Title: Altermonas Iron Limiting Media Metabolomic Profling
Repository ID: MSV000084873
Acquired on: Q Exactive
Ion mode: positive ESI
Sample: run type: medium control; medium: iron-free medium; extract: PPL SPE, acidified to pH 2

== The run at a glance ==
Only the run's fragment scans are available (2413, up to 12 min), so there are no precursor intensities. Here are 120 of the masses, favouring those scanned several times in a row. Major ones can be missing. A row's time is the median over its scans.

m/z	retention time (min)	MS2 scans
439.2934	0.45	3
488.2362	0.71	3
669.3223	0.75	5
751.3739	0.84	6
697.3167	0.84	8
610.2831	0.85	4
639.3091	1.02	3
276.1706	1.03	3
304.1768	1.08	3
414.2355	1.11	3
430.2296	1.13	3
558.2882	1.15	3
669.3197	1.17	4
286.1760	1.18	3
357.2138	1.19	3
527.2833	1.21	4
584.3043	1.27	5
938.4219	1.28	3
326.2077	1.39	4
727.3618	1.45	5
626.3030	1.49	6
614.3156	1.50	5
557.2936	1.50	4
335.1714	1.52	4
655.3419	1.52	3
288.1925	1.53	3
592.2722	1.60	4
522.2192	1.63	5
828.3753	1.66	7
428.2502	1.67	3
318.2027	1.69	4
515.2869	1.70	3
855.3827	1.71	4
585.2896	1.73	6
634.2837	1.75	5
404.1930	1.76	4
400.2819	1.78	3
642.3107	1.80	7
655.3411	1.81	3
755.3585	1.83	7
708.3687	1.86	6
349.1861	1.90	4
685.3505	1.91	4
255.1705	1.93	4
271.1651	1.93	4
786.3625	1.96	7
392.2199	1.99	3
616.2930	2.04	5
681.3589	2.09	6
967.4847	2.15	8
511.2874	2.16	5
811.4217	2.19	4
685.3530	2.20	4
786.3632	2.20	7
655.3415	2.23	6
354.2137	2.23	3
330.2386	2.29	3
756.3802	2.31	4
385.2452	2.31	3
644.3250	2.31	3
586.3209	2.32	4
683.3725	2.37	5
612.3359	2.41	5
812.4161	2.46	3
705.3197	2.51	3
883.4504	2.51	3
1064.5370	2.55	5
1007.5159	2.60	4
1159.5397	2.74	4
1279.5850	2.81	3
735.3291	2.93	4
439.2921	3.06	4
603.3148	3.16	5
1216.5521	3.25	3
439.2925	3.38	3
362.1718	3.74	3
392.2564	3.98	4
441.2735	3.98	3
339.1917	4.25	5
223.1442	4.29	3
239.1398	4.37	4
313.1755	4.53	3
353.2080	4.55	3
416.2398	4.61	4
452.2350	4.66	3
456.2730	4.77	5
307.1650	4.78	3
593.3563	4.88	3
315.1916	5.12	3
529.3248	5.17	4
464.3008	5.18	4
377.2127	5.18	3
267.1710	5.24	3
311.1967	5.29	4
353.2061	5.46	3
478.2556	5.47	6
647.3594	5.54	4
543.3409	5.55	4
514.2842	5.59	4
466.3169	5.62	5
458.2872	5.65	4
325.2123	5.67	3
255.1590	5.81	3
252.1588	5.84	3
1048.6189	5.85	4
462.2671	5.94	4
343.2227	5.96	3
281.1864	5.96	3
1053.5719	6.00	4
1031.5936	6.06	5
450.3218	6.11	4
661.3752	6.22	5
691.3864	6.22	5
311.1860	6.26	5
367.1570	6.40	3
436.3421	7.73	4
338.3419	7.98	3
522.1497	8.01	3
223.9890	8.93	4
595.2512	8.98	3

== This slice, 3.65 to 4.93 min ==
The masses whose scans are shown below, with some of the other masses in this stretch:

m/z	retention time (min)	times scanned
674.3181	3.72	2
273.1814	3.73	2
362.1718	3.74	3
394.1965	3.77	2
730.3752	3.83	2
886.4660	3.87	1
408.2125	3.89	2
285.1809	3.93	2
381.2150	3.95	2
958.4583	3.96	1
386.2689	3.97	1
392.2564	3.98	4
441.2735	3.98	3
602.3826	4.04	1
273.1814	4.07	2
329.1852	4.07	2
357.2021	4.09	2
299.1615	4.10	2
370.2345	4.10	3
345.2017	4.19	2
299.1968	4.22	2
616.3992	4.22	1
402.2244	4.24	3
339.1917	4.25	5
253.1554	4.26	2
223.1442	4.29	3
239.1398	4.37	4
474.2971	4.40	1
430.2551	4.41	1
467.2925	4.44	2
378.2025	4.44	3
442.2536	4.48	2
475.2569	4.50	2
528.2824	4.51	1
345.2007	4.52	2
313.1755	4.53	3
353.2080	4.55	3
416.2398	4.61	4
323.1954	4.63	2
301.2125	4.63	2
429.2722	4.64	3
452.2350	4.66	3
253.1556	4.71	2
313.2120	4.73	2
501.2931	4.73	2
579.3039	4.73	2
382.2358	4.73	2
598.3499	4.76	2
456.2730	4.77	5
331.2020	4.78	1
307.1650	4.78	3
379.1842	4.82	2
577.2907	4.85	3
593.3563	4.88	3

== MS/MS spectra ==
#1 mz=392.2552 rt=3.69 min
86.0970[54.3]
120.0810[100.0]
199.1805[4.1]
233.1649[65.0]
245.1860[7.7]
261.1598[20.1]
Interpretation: Tentatively Phe-Leu-Ile, CCC(C)C(NC(=O)C(CC(C)C)NC(=O)C(N)Cc1ccccc1)C(=O)O or a related isomer (C21H33N3O4, [M+H]+). Confidence 0.52. Likely class: Polypeptides.
Peaks: m/z 86.0970 C5H12N+; m/z 120.0810 C8H10N+; m/z 199.1805 C11H23N2O+; m/z 233.1649 C14H21N2O+; m/z 245.1860 C12H25N2O3+; m/z 261.1598 C15H21N2O2+

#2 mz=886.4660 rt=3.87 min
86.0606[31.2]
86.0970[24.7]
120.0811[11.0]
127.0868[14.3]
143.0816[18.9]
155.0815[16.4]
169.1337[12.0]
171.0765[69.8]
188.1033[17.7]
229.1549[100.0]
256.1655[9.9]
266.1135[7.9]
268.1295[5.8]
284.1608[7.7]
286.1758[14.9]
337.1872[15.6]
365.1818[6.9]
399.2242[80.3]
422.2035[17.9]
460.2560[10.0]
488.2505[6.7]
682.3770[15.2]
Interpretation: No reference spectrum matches. Formula: undetermined. Fragments with one fitting formula: 171.0765 C7H11N2O3+, 143.0816 C6H11N2O2+, 120.0811 C8H10N+, 86.0970 C5H12N+, 86.0606 C4H8NO+. Often a marker: 86.0970 (leucine or isoleucine immonium); isomers are possible.

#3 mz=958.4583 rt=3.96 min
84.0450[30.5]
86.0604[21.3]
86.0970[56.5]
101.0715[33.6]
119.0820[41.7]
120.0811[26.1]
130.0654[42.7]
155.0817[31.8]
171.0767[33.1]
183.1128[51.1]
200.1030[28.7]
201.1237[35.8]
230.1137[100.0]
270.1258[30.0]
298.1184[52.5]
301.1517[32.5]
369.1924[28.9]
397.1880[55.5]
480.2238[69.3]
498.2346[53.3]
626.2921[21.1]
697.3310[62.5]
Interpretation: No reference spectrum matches. Formula: undetermined. Fragments with one fitting formula: 130.0654 C9H8N+, 120.0811 C8H10N+, 101.0715 C4H9N2O+, 86.0970 C5H12N+, 86.0604 C4H8NO+, 84.0450 C4H6NO+. Often a marker: 130.0654 (indole methylene), 120.0811 (phenylalanine immonium), 86.0970 (leucine or isoleucine immonium); isomers are possible.

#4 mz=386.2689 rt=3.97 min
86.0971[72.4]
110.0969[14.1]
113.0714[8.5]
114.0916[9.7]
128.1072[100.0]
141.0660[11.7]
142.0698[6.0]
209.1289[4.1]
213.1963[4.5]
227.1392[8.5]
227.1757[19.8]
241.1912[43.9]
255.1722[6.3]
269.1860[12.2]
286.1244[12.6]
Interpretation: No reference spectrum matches. Formula: undetermined. Fragments with one fitting formula: 141.0660 C6H9N2O2+, 128.1072 C7H14NO+, 114.0916 C6H12NO+, 113.0714 C5H9N2O+, 110.0969 C7H12N+, 86.0971 C5H12N+. Often a marker: 86.0971 (leucine or isoleucine immonium); isomers are possible.

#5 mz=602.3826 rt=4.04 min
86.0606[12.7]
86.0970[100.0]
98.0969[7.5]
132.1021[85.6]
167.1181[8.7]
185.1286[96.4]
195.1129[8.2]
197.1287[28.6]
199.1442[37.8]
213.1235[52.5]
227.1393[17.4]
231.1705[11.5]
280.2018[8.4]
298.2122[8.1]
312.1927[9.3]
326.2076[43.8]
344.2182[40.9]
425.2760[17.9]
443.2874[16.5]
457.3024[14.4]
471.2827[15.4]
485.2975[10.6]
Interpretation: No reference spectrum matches. Formula: undetermined. Fragments with one fitting formula: 98.0969 C6H12N+, 86.0970 C5H12N+, 86.0606 C4H8NO+. Often a marker: 86.0970 (leucine or isoleucine immonium); isomers are possible.

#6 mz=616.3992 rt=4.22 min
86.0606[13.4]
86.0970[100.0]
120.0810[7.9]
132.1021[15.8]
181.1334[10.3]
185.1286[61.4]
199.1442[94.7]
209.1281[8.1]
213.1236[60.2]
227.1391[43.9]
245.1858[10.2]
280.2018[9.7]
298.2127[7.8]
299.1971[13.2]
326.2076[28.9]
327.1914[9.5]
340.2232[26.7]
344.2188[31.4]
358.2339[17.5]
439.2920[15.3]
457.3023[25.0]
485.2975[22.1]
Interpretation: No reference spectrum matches. Formula: undetermined. Fragments with one fitting formula: 120.0810 C8H10N+, 86.0970 C5H12N+, 86.0606 C4H8NO+. Often a marker: 86.0970 (leucine or isoleucine immonium); isomers are possible.

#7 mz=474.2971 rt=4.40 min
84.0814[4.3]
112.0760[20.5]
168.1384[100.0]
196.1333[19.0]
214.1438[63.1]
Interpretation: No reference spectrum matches. Ranked ion formulas (unconfirmed): C24H45NO6P+ 0.50; C26H40N3O5+ 0.10. Fragments with one fitting formula: 112.0760 C6H10NO+.

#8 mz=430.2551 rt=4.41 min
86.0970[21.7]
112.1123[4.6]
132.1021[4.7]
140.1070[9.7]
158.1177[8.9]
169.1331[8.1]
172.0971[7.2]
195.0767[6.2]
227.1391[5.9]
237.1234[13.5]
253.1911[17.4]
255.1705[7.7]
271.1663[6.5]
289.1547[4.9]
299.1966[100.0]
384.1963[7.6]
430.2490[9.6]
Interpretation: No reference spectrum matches. Ranked ion formulas (unconfirmed): C20H36N3O7+ 0.25. Fragments with one fitting formula: 86.0970 C5H12N+. Often a marker: 86.0970 (leucine or isoleucine immonium); isomers are possible.

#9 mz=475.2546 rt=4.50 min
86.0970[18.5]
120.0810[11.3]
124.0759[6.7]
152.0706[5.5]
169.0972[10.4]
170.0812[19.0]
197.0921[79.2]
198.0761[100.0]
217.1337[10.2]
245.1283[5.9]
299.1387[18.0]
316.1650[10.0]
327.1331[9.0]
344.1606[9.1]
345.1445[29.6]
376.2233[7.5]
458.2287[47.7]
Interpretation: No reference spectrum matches. Ranked ion formulas (unconfirmed): C24H35N4O6+ 0.73. The first would be C24H34N4O6 as [M+H]+. If C24H35N4O6+: assigned product ions: 458.2287 C24H32N3O6+, 376.2233 C20H30N3O4+, 345.1445 C18H21N2O5+, 344.1606 C18H22N3O4+, 327.1331 C18H19N2O4+, 316.1650 C17H22N3O3+, 299.1387 C17H19N2O3+, 245.1283 C14H17N2O2+, 217.1337 C13H17N2O+, 198.0761 C9H12NO4+, 197.0921 C9H13N2O3+, 170.0812 C8H12NO3+, 169.0972 C8H13N2O2+, 152.0706 C8H10NO2+, 124.0759 C7H10NO+, 120.0810 C8H10N+, 86.0970 C5H12N+. Precursor loses NH3 to 458.2287.

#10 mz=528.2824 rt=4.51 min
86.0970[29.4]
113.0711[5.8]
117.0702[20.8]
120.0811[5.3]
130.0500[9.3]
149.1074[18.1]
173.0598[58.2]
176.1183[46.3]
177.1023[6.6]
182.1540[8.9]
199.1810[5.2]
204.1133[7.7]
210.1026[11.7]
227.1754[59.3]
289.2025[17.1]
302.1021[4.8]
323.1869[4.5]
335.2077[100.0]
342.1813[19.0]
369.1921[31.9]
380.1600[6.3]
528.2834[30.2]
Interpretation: Likely formula C27H37N5O6 ([M+H]+, ion C27H38N5O6+). Confidence 0.81.
Peaks: m/z 86.0970 C5H12N+; m/z 113.0711 C5H9N2O+; m/z 117.0702 C9H9+; m/z 120.0811 C8H10N+; m/z 130.0500 C5H8NO3+; m/z 149.1074 C9H13N2+; m/z 173.0598 C11H9O2+; m/z 176.1183 C10H14N3+; m/z 177.1023 C10H13N2O+; m/z 182.1540 C11H20NO+; m/z 199.1810 C11H23N2O+; m/z 204.1133 C11H14N3O+; m/z 210.1026 C13H12N3+; m/z 227.1754 C12H23N2O2+; m/z 302.1021 C16H16NO5+; m/z 335.2077 C17H27N4O3+; m/z 342.1813 C19H24N3O3+; m/z 369.1921 C20H25N4O3+; m/z 380.1600 C21H22N3O4+; m/z 528.2834 C27H38N5O6+ (precursor)

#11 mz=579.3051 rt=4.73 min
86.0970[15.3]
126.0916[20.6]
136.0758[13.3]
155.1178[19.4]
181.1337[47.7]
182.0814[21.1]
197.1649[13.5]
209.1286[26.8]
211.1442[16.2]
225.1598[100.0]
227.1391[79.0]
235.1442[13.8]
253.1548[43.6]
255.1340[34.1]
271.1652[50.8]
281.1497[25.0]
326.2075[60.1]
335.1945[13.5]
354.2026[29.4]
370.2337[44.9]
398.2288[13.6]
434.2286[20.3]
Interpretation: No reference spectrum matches. Formula: undetermined. Fragments with one fitting formula: 86.0970 C5H12N+. Often a marker: 86.0970 (leucine or isoleucine immonium); isomers are possible.

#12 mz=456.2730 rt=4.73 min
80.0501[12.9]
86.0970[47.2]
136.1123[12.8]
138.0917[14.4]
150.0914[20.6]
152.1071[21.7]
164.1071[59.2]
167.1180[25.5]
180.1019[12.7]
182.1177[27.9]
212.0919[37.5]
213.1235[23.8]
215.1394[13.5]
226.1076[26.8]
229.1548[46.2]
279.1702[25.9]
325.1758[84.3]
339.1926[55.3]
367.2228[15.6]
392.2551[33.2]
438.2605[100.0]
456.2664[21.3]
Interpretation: Ion formula probably C22H38N3O7+. This scan alone may not settle the call. Confidence 0.57.
Peaks: m/z 80.0501 C5H6N+; m/z 86.0970 C5H12N+; m/z 136.1123 C9H14N+; m/z 138.0917 C8H12NO+; m/z 150.0914 C9H12NO+; m/z 152.1071 C9H14NO+; m/z 164.1071 C10H14NO+; m/z 167.1180 C9H15N2O+; m/z 180.1019 C10H14NO2+; m/z 182.1177 C10H16NO2+; m/z 212.0919 C10H14NO4+; m/z 213.1235 C10H17N2O3+; m/z 215.1394 C10H19N2O3+; m/z 226.1076 C11H16NO4+; m/z 229.1548 C11H21N2O3+; m/z 279.1702 C15H23N2O3+; m/z 325.1758 C16H25N2O5+; m/z 339.1926 C17H27N2O5+; m/z 367.2228 C19H31N2O5+ loss of C3H7NO2; m/z 392.2551 C21H34N3O4+ loss of CH2O2 + H2O; m/z 438.2605 C22H36N3O6+ loss of H2O; m/z 456.2664 C22H38N3O7+ (precursor)

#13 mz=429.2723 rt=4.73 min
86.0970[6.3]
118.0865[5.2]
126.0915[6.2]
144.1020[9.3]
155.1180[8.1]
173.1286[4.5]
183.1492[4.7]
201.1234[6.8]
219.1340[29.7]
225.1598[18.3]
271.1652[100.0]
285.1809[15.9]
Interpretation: Ion formula probably C20H37N4O6+. This scan alone may not settle the call. Confidence 0.72.
Peaks: m/z 86.0970 C5H12N+; m/z 118.0865 C5H12NO2+; m/z 126.0915 C7H12NO+; m/z 144.1020 C7H14NO2+; m/z 155.1180 C8H15N2O+; m/z 173.1286 C8H17N2O2+; m/z 183.1492 C10H19N2O+; m/z 201.1234 C9H17N2O3+; m/z 219.1340 C9H19N2O4+; m/z 225.1598 C12H21N2O2+; m/z 271.1652 C13H23N2O4+; m/z 285.1809 C14H25N2O4+

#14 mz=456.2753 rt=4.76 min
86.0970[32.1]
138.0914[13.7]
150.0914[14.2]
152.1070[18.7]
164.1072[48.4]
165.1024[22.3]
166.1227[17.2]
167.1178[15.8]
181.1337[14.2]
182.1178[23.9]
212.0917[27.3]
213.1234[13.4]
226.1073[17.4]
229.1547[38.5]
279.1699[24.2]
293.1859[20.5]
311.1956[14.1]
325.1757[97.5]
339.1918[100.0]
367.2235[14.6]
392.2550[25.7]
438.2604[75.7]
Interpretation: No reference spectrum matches. Formula: undetermined. Fragments with one fitting formula: 86.0970 C5H12N+. Often a marker: 86.0970 (leucine or isoleucine immonium); isomers are possible.

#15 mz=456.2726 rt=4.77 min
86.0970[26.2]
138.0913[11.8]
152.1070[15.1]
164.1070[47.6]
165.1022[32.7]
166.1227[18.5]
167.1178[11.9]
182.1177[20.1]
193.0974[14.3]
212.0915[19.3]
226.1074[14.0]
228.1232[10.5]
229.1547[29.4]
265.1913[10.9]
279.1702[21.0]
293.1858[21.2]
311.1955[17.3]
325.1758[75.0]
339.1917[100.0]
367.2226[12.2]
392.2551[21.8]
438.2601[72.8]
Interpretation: Ion formula probably C22H38N3O7+. This scan alone may not settle the call. Confidence 0.59.
Peaks: m/z 86.0970 C5H12N+; m/z 138.0913 C8H12NO+; m/z 152.1070 C9H14NO+; m/z 164.1070 C10H14NO+; m/z 165.1022 C9H13N2O+; m/z 166.1227 C10H16NO+; m/z 167.1178 C9H15N2O+; m/z 182.1177 C10H16NO2+; m/z 193.0974 C10H13N2O2+; m/z 212.0915 C10H14NO4+; m/z 226.1074 C11H16NO4+; m/z 228.1232 C11H18NO4+; m/z 229.1547 C11H21N2O3+; m/z 265.1913 C15H25N2O2+; m/z 279.1702 C15H23N2O3+; m/z 293.1858 C16H25N2O3+; m/z 311.1955 C16H27N2O4+; m/z 325.1758 C16H25N2O5+; m/z 339.1917 C17H27N2O5+; m/z 367.2226 C19H31N2O5+ loss of C3H7NO2; m/z 392.2551 C21H34N3O4+ loss of CH2O2 + H2O; m/z 438.2601 C22H36N3O6+ loss of H2O

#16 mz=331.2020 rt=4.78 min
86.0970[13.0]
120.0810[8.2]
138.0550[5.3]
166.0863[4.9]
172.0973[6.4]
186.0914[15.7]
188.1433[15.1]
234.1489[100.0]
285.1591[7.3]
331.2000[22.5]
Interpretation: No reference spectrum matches. Ranked ion formulas (unconfirmed): C19H27N2O3+ 0.70. The first would be C19H26N2O3 as [M+H]+. If C19H27N2O3+: assigned product ions: 285.1591 C17H21N2O2+, 234.1489 C14H20NO2+, 188.1433 C13H18N+, 186.0914 C12H12NO+, 172.0973 C8H14NO3+, 166.0863 C9H12NO2+, 138.0550 C7H8NO2+, 120.0810 C8H10N+, 86.0970 C5H12N+.

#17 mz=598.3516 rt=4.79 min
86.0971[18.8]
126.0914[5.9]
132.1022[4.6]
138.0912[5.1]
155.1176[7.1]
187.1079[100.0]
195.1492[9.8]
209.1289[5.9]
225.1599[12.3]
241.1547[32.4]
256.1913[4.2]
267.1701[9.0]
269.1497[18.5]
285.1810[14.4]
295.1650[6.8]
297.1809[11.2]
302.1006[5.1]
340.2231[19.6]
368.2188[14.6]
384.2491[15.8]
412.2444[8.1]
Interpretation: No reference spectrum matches. Ranked ion formulas (unconfirmed): C30H52N3O7S+ 0.11. Fragments with one fitting formula: 86.0971 C5H12N+. Often a marker: 86.0971 (leucine or isoleucine immonium); isomers are possible.

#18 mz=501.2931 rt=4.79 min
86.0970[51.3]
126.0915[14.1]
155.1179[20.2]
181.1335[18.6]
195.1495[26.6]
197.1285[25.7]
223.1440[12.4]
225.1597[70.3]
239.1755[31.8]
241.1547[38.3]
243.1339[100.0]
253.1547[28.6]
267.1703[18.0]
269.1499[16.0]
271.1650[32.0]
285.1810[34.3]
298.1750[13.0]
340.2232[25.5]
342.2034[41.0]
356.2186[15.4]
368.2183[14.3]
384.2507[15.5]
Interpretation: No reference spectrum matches. Formula: undetermined. Fragments with one fitting formula: 86.0970 C5H12N+. Often a marker: 86.0970 (leucine or isoleucine immonium); isomers are possible.

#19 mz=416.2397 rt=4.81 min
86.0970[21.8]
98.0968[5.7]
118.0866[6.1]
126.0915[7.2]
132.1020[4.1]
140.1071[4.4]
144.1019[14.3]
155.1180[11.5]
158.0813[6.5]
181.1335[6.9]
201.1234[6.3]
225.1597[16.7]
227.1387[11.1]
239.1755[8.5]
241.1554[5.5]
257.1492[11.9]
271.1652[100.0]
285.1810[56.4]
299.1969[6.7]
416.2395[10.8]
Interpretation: Likely formula C19H33N3O7 ([M+H]+, ion C19H34N3O7+). This scan alone may not settle the call. Confidence 0.70.
Peaks: m/z 86.0970 C5H12N+; m/z 98.0968 C6H12N+; m/z 118.0866 C5H12NO2+; m/z 126.0915 C7H12NO+; m/z 132.1020 C6H14NO2+; m/z 140.1071 C8H14NO+; m/z 144.1019 C7H14NO2+; m/z 155.1180 C8H15N2O+; m/z 158.0813 C7H12NO3+; m/z 181.1335 C10H17N2O+; m/z 201.1234 C9H17N2O3+; m/z 225.1597 C12H21N2O2+; m/z 227.1387 C11H19N2O3+; m/z 239.1755 C13H23N2O2+; m/z 241.1554 C12H21N2O3+; m/z 257.1492 C12H21N2O4+; m/z 271.1652 C13H23N2O4+; m/z 285.1810 C14H25N2O4+; m/z 299.1969 C15H27N2O4+; m/z 416.2395 C19H34N3O7+ (precursor)

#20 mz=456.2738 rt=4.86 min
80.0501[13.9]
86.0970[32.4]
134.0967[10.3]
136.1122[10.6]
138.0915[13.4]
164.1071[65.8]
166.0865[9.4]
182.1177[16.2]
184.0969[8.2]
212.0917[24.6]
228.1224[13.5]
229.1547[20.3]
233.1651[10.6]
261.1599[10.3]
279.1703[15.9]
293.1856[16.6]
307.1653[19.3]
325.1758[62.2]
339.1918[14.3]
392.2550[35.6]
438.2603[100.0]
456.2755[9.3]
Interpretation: Ion formula probably C22H38N3O7+. This scan alone may not settle the call. Confidence 0.67.
Peaks: m/z 80.0501 C5H6N+; m/z 86.0970 C5H12N+; m/z 134.0967 C9H12N+; m/z 136.1122 C9H14N+; m/z 138.0915 C8H12NO+; m/z 164.1071 C10H14NO+; m/z 166.0865 C9H12NO2+; m/z 182.1177 C10H16NO2+; m/z 184.0969 C9H14NO3+; m/z 212.0917 C10H14NO4+; m/z 228.1224 C11H18NO4+; m/z 229.1547 C11H21N2O3+; m/z 233.1651 C14H21N2O+; m/z 261.1599 C15H21N2O2+; m/z 279.1703 C15H23N2O3+; m/z 293.1856 C16H25N2O3+; m/z 307.1653 C16H23N2O4+; m/z 325.1758 C16H25N2O5+; m/z 339.1918 C17H27N2O5+; m/z 392.2550 C21H34N3O4+ loss of CH2O2 + H2O; m/z 438.2603 C22H36N3O6+ loss of H2O; m/z 456.2755 C22H38N3O7+ (precursor)

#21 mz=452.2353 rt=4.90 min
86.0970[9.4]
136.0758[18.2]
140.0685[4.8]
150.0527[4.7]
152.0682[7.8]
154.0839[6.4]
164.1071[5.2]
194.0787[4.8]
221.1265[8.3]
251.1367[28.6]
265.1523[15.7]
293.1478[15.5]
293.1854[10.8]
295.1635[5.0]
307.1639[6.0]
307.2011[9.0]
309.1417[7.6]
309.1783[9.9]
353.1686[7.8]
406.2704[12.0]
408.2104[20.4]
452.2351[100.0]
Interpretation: Likely formula C20H35N3O7 ([M+Na]+, ion C20H35N3NaO7+). This ion alone may not settle the call. Confidence 0.80.
Peaks: m/z 86.0970 C5H12N+; m/z 136.0758 C8H10NO+; m/z 140.0685 C5H11NNaO2+; m/z 150.0527 C6H9NNaO2+; m/z 152.0682 C6H11NNaO2+; m/z 154.0839 C6H13NNaO2+; m/z 164.1071 C10H14NO+; m/z 194.0787 C8H13NNaO3+; m/z 221.1265 C10H18N2NaO2+; m/z 251.1367 C11H20N2NaO3+; m/z 265.1523 C12H22N2NaO3+; m/z 293.1478 C13H22N2NaO4+; m/z 295.1635 C13H24N2NaO4+; m/z 309.1417 C13H22N2NaO5+; m/z 309.1783 C14H26N2NaO4+; m/z 353.1686 C15H26N2NaO6+ loss of C5H9NO; m/z 408.2104 C18H31N3NaO6+ loss of C2H4O; m/z 452.2351 C20H35N3NaO7+ (precursor)

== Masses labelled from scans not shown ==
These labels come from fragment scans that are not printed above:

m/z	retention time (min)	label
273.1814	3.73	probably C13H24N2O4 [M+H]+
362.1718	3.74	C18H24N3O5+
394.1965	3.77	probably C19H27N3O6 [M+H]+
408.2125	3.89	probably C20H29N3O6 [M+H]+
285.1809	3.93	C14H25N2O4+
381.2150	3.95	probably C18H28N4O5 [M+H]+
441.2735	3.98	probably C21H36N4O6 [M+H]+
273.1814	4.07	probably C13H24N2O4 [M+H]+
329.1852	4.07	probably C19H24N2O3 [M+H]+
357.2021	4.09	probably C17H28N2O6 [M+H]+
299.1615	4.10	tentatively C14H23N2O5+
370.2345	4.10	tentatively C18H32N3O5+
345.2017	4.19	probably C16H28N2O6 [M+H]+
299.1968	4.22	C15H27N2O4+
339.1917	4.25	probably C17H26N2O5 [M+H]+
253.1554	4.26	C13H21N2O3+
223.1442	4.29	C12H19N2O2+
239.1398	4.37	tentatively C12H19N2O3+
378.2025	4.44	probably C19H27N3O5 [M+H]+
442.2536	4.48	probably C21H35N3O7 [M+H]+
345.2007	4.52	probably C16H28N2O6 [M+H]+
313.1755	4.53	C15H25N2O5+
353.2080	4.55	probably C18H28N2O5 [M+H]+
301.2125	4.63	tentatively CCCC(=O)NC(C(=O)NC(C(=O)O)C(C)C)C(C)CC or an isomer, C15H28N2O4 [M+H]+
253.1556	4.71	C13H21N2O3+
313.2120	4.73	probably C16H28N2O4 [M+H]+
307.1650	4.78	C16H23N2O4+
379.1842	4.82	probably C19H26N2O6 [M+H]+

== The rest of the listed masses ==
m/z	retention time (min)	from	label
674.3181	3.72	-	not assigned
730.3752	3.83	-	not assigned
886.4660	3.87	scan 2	not assigned
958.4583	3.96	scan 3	not assigned
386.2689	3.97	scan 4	not assigned
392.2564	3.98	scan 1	tentatively Phe-Leu-Ile or an isomer, C21H33N3O4 [M+H]+
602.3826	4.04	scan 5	not assigned
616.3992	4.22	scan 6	not assigned
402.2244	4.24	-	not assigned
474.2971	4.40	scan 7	not assigned
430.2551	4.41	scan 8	not assigned
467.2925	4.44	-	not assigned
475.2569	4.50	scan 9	not assigned
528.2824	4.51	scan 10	probably C27H37N5O6 [M+H]+
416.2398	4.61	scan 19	probably C19H33N3O7 [M+H]+
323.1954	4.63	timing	probably [M+Na]+ of the molecule that gives 301.2125 (tentatively CCCC(=O)NC(C(=O)NC(C(=O)O)C(C)C)C(C)CC or an isomer)
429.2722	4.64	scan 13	tentatively C20H37N4O6+
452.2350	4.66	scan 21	probably C20H35N3O7 [M+Na]+
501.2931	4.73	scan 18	not assigned
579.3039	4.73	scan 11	not assigned
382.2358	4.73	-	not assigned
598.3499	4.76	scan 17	not assigned
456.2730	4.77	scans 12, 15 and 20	tentatively C22H38N3O7+
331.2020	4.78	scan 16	not assigned
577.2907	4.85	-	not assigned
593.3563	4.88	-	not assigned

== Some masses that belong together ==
- At 4.63 min, 2 masses probably come from one molecule, tentatively CCCC(=O)NC(C(=O)NC(C(=O)O)C(C)C)C(C)CC or an isomer (C15H28N2O4): 301.2125 [M+H]+ and 323.1954 [M+Na]+.